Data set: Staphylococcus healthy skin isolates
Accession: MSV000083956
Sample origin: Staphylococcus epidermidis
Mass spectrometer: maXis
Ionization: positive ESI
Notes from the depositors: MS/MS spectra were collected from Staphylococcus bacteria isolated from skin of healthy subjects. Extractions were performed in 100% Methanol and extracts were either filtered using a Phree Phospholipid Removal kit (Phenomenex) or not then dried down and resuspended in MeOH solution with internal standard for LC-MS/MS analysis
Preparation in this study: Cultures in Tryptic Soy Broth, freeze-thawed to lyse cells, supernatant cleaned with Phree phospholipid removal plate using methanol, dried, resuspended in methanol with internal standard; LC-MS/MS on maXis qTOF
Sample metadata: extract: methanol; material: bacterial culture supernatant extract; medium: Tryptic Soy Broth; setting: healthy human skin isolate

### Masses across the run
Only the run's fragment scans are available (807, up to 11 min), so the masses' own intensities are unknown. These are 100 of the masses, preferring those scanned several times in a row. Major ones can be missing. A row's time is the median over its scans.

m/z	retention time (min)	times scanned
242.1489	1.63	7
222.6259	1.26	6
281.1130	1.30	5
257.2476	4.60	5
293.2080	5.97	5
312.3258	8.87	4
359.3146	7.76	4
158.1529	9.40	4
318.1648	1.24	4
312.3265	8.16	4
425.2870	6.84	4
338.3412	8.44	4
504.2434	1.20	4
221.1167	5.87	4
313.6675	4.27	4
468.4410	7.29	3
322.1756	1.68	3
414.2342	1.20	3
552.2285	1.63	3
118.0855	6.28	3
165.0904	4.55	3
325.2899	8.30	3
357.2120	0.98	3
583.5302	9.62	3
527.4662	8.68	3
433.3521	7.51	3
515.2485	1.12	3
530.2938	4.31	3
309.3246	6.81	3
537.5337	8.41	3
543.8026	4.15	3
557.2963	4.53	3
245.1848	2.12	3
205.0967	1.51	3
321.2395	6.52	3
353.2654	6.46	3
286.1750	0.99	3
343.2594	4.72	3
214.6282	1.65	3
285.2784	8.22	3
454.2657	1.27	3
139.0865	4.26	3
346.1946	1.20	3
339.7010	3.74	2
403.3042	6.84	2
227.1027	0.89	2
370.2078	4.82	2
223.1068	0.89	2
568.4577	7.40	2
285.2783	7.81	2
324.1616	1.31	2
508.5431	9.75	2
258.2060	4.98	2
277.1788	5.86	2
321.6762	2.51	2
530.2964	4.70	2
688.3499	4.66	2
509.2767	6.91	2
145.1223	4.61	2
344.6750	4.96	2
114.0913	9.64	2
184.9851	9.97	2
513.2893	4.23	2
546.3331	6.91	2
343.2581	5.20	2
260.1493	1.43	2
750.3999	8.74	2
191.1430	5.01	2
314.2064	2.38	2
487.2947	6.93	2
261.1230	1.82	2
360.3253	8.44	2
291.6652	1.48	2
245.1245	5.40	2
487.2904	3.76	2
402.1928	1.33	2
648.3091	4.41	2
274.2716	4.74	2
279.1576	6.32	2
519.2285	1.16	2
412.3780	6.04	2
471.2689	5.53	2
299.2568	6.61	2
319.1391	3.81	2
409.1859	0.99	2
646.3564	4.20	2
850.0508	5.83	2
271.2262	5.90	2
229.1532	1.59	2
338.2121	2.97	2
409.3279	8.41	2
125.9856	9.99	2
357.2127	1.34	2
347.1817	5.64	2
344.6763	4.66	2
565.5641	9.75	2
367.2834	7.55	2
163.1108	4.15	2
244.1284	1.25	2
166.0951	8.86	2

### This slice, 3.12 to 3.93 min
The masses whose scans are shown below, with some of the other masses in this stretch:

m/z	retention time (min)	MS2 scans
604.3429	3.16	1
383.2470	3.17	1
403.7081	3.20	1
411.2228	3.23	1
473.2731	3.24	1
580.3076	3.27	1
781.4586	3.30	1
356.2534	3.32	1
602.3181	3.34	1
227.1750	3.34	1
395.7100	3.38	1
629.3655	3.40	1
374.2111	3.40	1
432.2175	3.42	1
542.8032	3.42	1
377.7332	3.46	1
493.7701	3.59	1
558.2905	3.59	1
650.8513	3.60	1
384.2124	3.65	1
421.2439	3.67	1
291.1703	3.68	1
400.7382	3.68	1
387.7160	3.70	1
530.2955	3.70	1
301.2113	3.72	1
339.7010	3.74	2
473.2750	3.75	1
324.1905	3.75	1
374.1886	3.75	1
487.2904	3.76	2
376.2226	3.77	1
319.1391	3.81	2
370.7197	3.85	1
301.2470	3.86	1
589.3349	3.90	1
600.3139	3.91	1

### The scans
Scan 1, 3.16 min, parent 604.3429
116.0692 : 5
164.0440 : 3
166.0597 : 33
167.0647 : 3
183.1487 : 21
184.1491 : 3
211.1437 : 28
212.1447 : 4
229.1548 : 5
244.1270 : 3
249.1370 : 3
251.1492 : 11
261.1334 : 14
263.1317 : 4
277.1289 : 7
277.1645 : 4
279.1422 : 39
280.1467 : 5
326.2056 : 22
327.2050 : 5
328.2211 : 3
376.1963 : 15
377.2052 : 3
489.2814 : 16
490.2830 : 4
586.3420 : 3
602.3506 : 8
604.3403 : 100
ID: Ion C29H46N7O7+, likely [M+H]+ of C29H45N7O7; structure open. Confidence 0.97. Class: Polypeptides.
Fragment ions: 183.1487 C10H19N2O+; 211.1437 C11H19N2O2+; 229.1548 C11H21N2O3+; 604.3403 C29H46N7O7+ precursor

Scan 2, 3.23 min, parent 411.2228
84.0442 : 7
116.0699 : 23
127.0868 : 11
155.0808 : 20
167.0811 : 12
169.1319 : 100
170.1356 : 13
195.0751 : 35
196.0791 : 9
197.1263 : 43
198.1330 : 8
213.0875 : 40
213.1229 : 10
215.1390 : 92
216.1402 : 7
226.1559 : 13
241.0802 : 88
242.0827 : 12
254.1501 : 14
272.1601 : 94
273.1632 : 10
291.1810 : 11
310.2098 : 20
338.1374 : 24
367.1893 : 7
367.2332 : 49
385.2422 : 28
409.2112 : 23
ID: Mass differences fit CO2 to 367.2332. Small ions: 116.0699 C5H10NO2+.

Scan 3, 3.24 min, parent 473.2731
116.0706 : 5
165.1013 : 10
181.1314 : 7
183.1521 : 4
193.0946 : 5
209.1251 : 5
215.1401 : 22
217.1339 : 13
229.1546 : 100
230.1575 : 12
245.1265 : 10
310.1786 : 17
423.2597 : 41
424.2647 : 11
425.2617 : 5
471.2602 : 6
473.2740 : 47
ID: Ion C25H37N4O5+, likely [M+H]+ of C25H36N4O5; structure open. Confidence 0.98.
Fragment ions: 116.0706 C5H10NO2+; 165.1013 C9H13N2O+; 209.1251 C6H17N4O4+; 215.1401 C10H19N2O3+; 217.1339 C13H17N2O+; 229.1546 C11H21N2O3+; 423.2597 C21H35N4O5+ loss of C4H2; 473.2740 C25H37N4O5+ precursor
Ranked candidates for C25H36N4O5 [M+H]+: CCC(C)C(NC(=O)C1CCCN1C(=O)C(Cc1ccccc1)NC(=O)C1CCCN1)C(=O)O (in silico) 0.06; CC(C)CC(NC(=O)C1CCCN1C(=O)C(Cc1ccccc1)NC(=O)C1CCCN1)C(=O)O (in silico) 0.03; CCC(C)C(NC(=O)C1CCCN1C(=O)C1CCCN1C(=O)C(N)Cc1ccccc1)C(=O)O (in silico) 0.03; something else 0.88

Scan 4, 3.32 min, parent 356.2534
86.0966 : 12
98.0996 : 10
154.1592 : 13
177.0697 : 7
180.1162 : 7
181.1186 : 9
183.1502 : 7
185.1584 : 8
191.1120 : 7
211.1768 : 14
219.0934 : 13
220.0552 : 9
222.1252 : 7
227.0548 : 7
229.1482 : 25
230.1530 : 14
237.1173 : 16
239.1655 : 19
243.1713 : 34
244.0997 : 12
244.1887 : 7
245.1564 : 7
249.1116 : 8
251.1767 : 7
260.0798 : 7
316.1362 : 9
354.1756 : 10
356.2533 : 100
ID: Ion C18H34N3O4+, likely [M+H]+ of C18H33N3O4; structure open. Confidence 0.72. Class: Carboxylic acids and derivatives. A better scan would help confirm this.
Fragment ions: 86.0966 C5H12N+; 154.1592 C10H20N+; 177.0697 C14H9+; 181.1186 C6H17N2O4+ loss of C12H17N; 183.1502 C10H19N2O+ loss of C8H15NO3; 230.1530 C15H20NO+; 239.1655 C14H23O3+ loss of C4H11N3O; 244.1887 C13H26NO3+ loss of C5H8N2O; 251.1767 C14H23N2O2+ loss of C4H11NO2; 356.2533 C18H34N3O4+ precursor

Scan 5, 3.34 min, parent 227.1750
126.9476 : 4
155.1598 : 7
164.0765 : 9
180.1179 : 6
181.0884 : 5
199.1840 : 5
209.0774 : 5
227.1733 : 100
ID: Ion formula C12H23N2O2+; adduct and structure open. A better scan would help confirm this.

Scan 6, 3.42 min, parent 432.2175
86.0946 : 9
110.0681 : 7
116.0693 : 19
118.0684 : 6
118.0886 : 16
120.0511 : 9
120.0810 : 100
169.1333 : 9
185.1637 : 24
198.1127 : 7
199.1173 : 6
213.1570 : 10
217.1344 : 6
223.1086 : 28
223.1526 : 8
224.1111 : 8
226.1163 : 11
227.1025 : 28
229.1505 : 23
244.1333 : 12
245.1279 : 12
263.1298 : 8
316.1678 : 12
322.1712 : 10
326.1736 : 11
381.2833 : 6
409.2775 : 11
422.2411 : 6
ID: Small ions: 116.0693 C5H10NO2+, 86.0946 C5H12N+.

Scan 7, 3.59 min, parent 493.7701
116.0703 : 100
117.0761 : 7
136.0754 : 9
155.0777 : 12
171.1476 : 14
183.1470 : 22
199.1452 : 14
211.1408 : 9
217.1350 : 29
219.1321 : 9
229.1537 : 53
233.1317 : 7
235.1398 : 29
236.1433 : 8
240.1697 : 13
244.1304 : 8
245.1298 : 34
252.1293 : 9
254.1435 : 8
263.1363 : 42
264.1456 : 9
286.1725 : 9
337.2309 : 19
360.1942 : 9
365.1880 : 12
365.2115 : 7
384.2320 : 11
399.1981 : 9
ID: Small ions: 116.0703 C5H10NO2+.

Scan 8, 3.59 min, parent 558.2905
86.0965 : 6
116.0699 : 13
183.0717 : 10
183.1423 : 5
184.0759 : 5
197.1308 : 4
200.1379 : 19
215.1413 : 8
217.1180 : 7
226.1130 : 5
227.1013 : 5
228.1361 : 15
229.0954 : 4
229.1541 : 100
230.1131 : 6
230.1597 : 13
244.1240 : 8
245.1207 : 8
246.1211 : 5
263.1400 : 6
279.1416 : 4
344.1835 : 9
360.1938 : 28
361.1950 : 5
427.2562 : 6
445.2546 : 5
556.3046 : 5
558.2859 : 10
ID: Ion C28H40N5O7+, likely [M+H]+ of C28H39N5O7; structure open. Confidence 0.70.
Fragment ions: 86.0965 C5H12N+; 116.0699 C5H10NO2+; 197.1308 C15H17+; 200.1379 C9H18N3O2+; 217.1180 C9H17N2O4+; 226.1130 C5H16N5O5+; 227.1013 C10H15N2O4+; 229.1541 C11H21N2O3+; 230.1131 C9H16N3O4+; 244.1240 C5H18N5O6+; 558.2859 C28H40N5O7+ precursor
Ranked candidates for C28H39N5O7 [M+H]+: CCC(C)C(NC(=O)C1CCCN1C(=O)C(Cc1ccccc1)NC(=O)C(C)NC(=O)C1CCC(=O)N1)C(=O)O (in silico) 0.10; CC(C)CC(NC(=O)C1CCCN1C(=O)C(Cc1ccccc1)NC(=O)C(C)NC(=O)C1CCC(=O)N1)C(=O)O (in silico) 0.05; something else 0.85

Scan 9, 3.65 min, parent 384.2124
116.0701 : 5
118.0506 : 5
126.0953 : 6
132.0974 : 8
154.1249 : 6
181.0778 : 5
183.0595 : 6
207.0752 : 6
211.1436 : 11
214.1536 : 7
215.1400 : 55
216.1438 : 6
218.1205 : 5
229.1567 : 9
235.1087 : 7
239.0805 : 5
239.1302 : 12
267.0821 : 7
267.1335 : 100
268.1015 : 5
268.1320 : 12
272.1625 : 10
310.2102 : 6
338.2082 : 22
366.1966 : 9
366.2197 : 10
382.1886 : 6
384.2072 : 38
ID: Ion C18H30N3O6+, likely [M+H]+ of C18H29N3O6; structure open. A better scan would help confirm this. Confidence 0.89.
Fragment ions: 116.0701 C5H10NO2+; 118.0506 C4H8NO3+; 181.0778 C12H9N2+; 183.0595 C4H11N2O6+; 207.0752 C10H11N2O3+ loss of C8H19NO3; 211.1436 C11H19N2O2+ loss of C7H11NO4; 214.1536 C10H20N3O2+ loss of C8H10O4; 215.1400 C10H19N2O3+ loss of C8H11NO3; 267.1335 C13H19N2O4+ loss of C5H11NO2; 310.2102 C16H28N3O3+ loss of C2H2O3; 338.2082 C17H28N3O4+ loss of CH2O2

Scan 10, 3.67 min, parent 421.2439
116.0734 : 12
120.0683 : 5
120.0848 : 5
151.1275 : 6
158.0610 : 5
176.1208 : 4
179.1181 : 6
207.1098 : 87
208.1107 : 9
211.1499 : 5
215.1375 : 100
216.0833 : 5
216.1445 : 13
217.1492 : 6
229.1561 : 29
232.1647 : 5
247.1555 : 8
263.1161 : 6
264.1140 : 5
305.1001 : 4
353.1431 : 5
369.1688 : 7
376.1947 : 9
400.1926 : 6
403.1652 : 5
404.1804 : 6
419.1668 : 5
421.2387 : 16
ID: Ion C21H33N4O5+, likely [M+H]+ of C21H32N4O5; structure open. Confidence 0.75. Class: Carboxylic acids and derivatives. A better scan would help confirm this.
Fragment ions: 158.0610 C10H8NO+; 179.1181 C10H15N2O+; 211.1499 C16H19+; 215.1375 C10H19N2O3+; 232.1647 C10H22N3O3+ loss of C11H11NO2; 263.1161 C12H15N4O3+ loss of C9H18O2

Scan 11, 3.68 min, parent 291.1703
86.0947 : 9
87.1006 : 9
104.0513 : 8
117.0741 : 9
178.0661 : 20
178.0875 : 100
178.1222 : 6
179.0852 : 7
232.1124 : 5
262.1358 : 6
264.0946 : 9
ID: Best ion formula, uncertain: C16H23N2O3+. A better scan would help confirm this. Confidence 0.70.
Fragment ions: 86.0947 C5H12N+; 178.0661 C13H8N+; 178.0875 C10H12NO2+ loss of C6H11NO; 178.1222 C11H16NO+ loss of C5H7NO2; 179.0852 C14H11+

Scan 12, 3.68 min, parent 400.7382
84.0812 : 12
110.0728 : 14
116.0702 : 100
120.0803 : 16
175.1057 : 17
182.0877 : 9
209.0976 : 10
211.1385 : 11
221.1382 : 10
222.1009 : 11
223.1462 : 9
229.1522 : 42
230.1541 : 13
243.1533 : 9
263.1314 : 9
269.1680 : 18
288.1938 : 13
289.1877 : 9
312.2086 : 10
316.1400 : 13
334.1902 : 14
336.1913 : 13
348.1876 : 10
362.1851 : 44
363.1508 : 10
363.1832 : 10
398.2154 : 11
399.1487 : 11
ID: Small ions: 116.0702 C5H10NO2+, 84.0812 C5H10N+.

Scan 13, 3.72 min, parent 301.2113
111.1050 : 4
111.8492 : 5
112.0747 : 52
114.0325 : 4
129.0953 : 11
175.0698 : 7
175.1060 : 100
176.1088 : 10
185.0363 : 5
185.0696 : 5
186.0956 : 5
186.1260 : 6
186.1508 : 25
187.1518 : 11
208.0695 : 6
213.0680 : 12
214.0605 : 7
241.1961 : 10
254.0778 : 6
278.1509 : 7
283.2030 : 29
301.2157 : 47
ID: Best ion formula, uncertain: C15H29N2O4+. A better scan would help confirm this. Confidence 0.85.
Fragment ions: 112.0747 C6H10NO+ loss of C9H19NO3; 175.0698 C6H11N2O4+ loss of C9H18; 175.1060 C7H15N2O3+ loss of C8H14O; 186.1260 C13H16N+; 283.2030 C15H27N2O3+ loss of H2O

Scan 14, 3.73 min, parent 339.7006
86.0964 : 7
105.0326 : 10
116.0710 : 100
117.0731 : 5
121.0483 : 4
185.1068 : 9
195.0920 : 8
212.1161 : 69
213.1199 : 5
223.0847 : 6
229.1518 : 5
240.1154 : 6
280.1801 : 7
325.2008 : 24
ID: Small ions: 116.0710 C5H10NO2+, 86.0964 C5H12N+.

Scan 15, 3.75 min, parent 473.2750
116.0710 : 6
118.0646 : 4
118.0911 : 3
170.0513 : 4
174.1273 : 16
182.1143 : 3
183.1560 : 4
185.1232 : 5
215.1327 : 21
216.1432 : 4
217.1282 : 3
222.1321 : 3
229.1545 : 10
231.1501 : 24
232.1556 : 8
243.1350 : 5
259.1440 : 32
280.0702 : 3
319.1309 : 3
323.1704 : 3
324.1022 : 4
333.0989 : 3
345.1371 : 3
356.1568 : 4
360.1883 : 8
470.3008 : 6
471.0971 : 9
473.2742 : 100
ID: Best ion formula, uncertain: C25H37N4O5+. A better scan would help confirm this. Confidence 0.76.
Fragment ions: 116.0710 C5H10NO2+; 118.0646 C8H8N+; 174.1273 C12H16N+; 182.1143 C5H16N3O4+; 217.1282 C8H17N4O3+; 222.1321 C9H20NO5+; 229.1545 C11H21N2O3+; 231.1501 C14H19N2O+; 259.1440 C15H19N2O2+; 319.1309 C16H19N2O5+ loss of C9H18N2; 323.1704 C15H23N4O4+ loss of C10H14O; 356.1568 C19H22N3O4+ loss of C6H15NO; 360.1883 C19H26N3O4+ loss of C6H11NO; 473.2742 C25H37N4O5+ precursor

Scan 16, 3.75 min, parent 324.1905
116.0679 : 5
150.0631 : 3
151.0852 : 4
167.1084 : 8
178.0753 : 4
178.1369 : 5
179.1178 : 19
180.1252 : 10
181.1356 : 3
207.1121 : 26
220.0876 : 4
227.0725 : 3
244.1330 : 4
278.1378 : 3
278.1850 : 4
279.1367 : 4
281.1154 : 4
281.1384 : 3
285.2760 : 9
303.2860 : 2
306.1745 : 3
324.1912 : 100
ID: Best ion formula, uncertain: C16H26N3O4+. A better scan would help confirm this. Confidence 0.71.
Fragment ions: 151.0852 C8H11N2O+ loss of C8H15NO3; 167.1084 C10H15O2+ loss of C6H11N3O2; 179.1178 C10H15N2O+ loss of C6H11NO3; 207.1121 C11H15N2O2+ loss of C5H11NO2; 244.1330 C15H18NO2+; 278.1378 C15H20NO4+ loss of CH6N2; 278.1850 C15H24N3O2+ loss of CH2O2; 279.1367 C14H19N2O4+ loss of C2H7N; 324.1912 C16H26N3O4+ precursor

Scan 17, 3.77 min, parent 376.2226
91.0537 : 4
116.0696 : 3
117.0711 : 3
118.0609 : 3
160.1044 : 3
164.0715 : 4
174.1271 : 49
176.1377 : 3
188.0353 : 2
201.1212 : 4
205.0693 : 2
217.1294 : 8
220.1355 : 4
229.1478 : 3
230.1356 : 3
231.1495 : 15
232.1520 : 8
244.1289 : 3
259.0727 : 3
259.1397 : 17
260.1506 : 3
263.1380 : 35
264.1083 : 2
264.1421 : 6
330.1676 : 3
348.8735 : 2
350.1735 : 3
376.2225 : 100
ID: Best ion formula, uncertain: C20H30N3O4+. Confidence 0.86. Class: Carboxylic acids and derivatives. A better scan would help confirm this.
Fragment ions: 91.0537 C7H7+; 116.0696 C5H10NO2+; 117.0711 C9H9+; 118.0609 C3H8N3O2+; 164.0715 C9H10NO2+; 174.1271 C12H16N+; 176.1377 C7H18N3O2+; 188.0353 C10H6NO3+ loss of C10H24N2O; 201.1212 C9H17N2O3+ loss of C11H13NO; 220.1355 C13H18NO2+ loss of C7H12N2O2; 230.1356 C11H20NO4+ loss of C9H10N2; 231.1495 C14H19N2O+ loss of C6H11NO3; 232.1520 C11H22NO4+ loss of C9H8N2; 244.1289 C10H18N3O4+ loss of C10H12; 263.1380 C14H19N2O3+ loss of C6H11NO; 330.1676 C19H24NO4+ loss of CH6N2; 376.2225 C20H30N3O4+ precursor

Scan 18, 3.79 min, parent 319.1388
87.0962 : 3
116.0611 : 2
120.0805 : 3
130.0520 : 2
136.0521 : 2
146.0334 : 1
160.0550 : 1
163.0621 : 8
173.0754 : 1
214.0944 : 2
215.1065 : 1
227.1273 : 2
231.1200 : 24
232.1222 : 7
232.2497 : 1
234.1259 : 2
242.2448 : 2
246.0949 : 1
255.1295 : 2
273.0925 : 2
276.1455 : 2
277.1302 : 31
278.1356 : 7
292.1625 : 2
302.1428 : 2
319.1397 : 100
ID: Mass differences fit C2H2O to 277.1302. Tentative formulas, best first: C15H19N4O4+ 0.11.

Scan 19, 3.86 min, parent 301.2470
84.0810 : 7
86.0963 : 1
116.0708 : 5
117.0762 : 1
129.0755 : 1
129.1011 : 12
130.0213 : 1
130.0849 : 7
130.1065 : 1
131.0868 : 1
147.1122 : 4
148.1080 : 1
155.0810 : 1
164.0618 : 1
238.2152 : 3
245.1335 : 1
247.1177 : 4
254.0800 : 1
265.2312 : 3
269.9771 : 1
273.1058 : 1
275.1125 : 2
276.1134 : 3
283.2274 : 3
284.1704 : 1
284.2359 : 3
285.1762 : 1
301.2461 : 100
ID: [M+H]+ of C16H32N2O3; a weak lead is Lys-C10:0, CCCCCCCCCC(=O)NC(CCCCN)C(=O)O or something close to it. Confidence 0.58. Class: Carboxylic acids and derivatives.
Fragment ions: 84.0810 C5H10N+; 86.0963 C5H12N+; 116.0708 C5H10NO2+ loss of C11H23NO; 129.1011 C6H13N2O+ loss of C10H20O2; 130.0849 C6H12NO2+ loss of C10H21NO; 147.1122 C6H15N2O2+ loss of C10H18O; 155.0810 C7H11N2O2+; 238.2152 C15H28NO+ loss of CH5NO2; 301.2461 C16H33N2O3+ precursor
Ranked candidates for C16H32N2O3 [M+H]+: Lys-C10:0, CCCCCCCCCC(=O)NC(CCCCN)C(=O)O 0.15; C10:0 N-Acyl Lysine, CCCCCCCCCC(=O)NCCCCC(N)C(=O)O 0.03; something else 0.82

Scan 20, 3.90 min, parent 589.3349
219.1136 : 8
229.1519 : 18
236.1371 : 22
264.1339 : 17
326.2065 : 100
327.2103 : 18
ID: Ion C29H45N6O7+, likely [M+H]+ of C29H44N6O7; structure open. Confidence 0.86.
Fragment ions: 219.1136 C12H15N2O2+; 229.1519 C11H21N2O3+; 264.1339 C13H18N3O3+

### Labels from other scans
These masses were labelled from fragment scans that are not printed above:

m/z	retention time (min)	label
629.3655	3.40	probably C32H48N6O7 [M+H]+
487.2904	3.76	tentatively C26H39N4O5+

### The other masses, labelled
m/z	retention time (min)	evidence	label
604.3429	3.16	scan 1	probably C29H45N7O7 [M+H]+
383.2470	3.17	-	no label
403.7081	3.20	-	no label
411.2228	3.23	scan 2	no label
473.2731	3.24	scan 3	probably C25H36N4O5 [M+H]+
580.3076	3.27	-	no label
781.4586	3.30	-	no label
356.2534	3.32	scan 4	probably C18H33N3O4 [M+H]+
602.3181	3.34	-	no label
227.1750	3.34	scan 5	probably C12H23N2O2+
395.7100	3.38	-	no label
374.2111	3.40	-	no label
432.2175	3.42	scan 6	no label
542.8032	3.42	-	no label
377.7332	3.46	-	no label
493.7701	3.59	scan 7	no label
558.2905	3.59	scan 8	probably C28H39N5O7 [M+H]+
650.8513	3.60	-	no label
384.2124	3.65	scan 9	probably C18H29N3O6 [M+H]+
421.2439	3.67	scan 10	probably C21H32N4O5 [M+H]+
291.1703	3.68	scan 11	tentatively C16H23N2O3+
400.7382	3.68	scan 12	no label
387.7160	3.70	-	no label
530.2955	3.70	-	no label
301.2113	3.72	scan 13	tentatively C15H29N2O4+
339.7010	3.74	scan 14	no label
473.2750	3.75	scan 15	tentatively C25H37N4O5+
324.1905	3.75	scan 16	tentatively C16H26N3O4+
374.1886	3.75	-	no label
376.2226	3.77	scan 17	tentatively C20H30N3O4+
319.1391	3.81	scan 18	no label
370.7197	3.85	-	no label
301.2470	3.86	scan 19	tentatively Lys-C10:0 or an isomer, C16H32N2O3 [M+H]+
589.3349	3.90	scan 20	probably C29H44N6O7 [M+H]+
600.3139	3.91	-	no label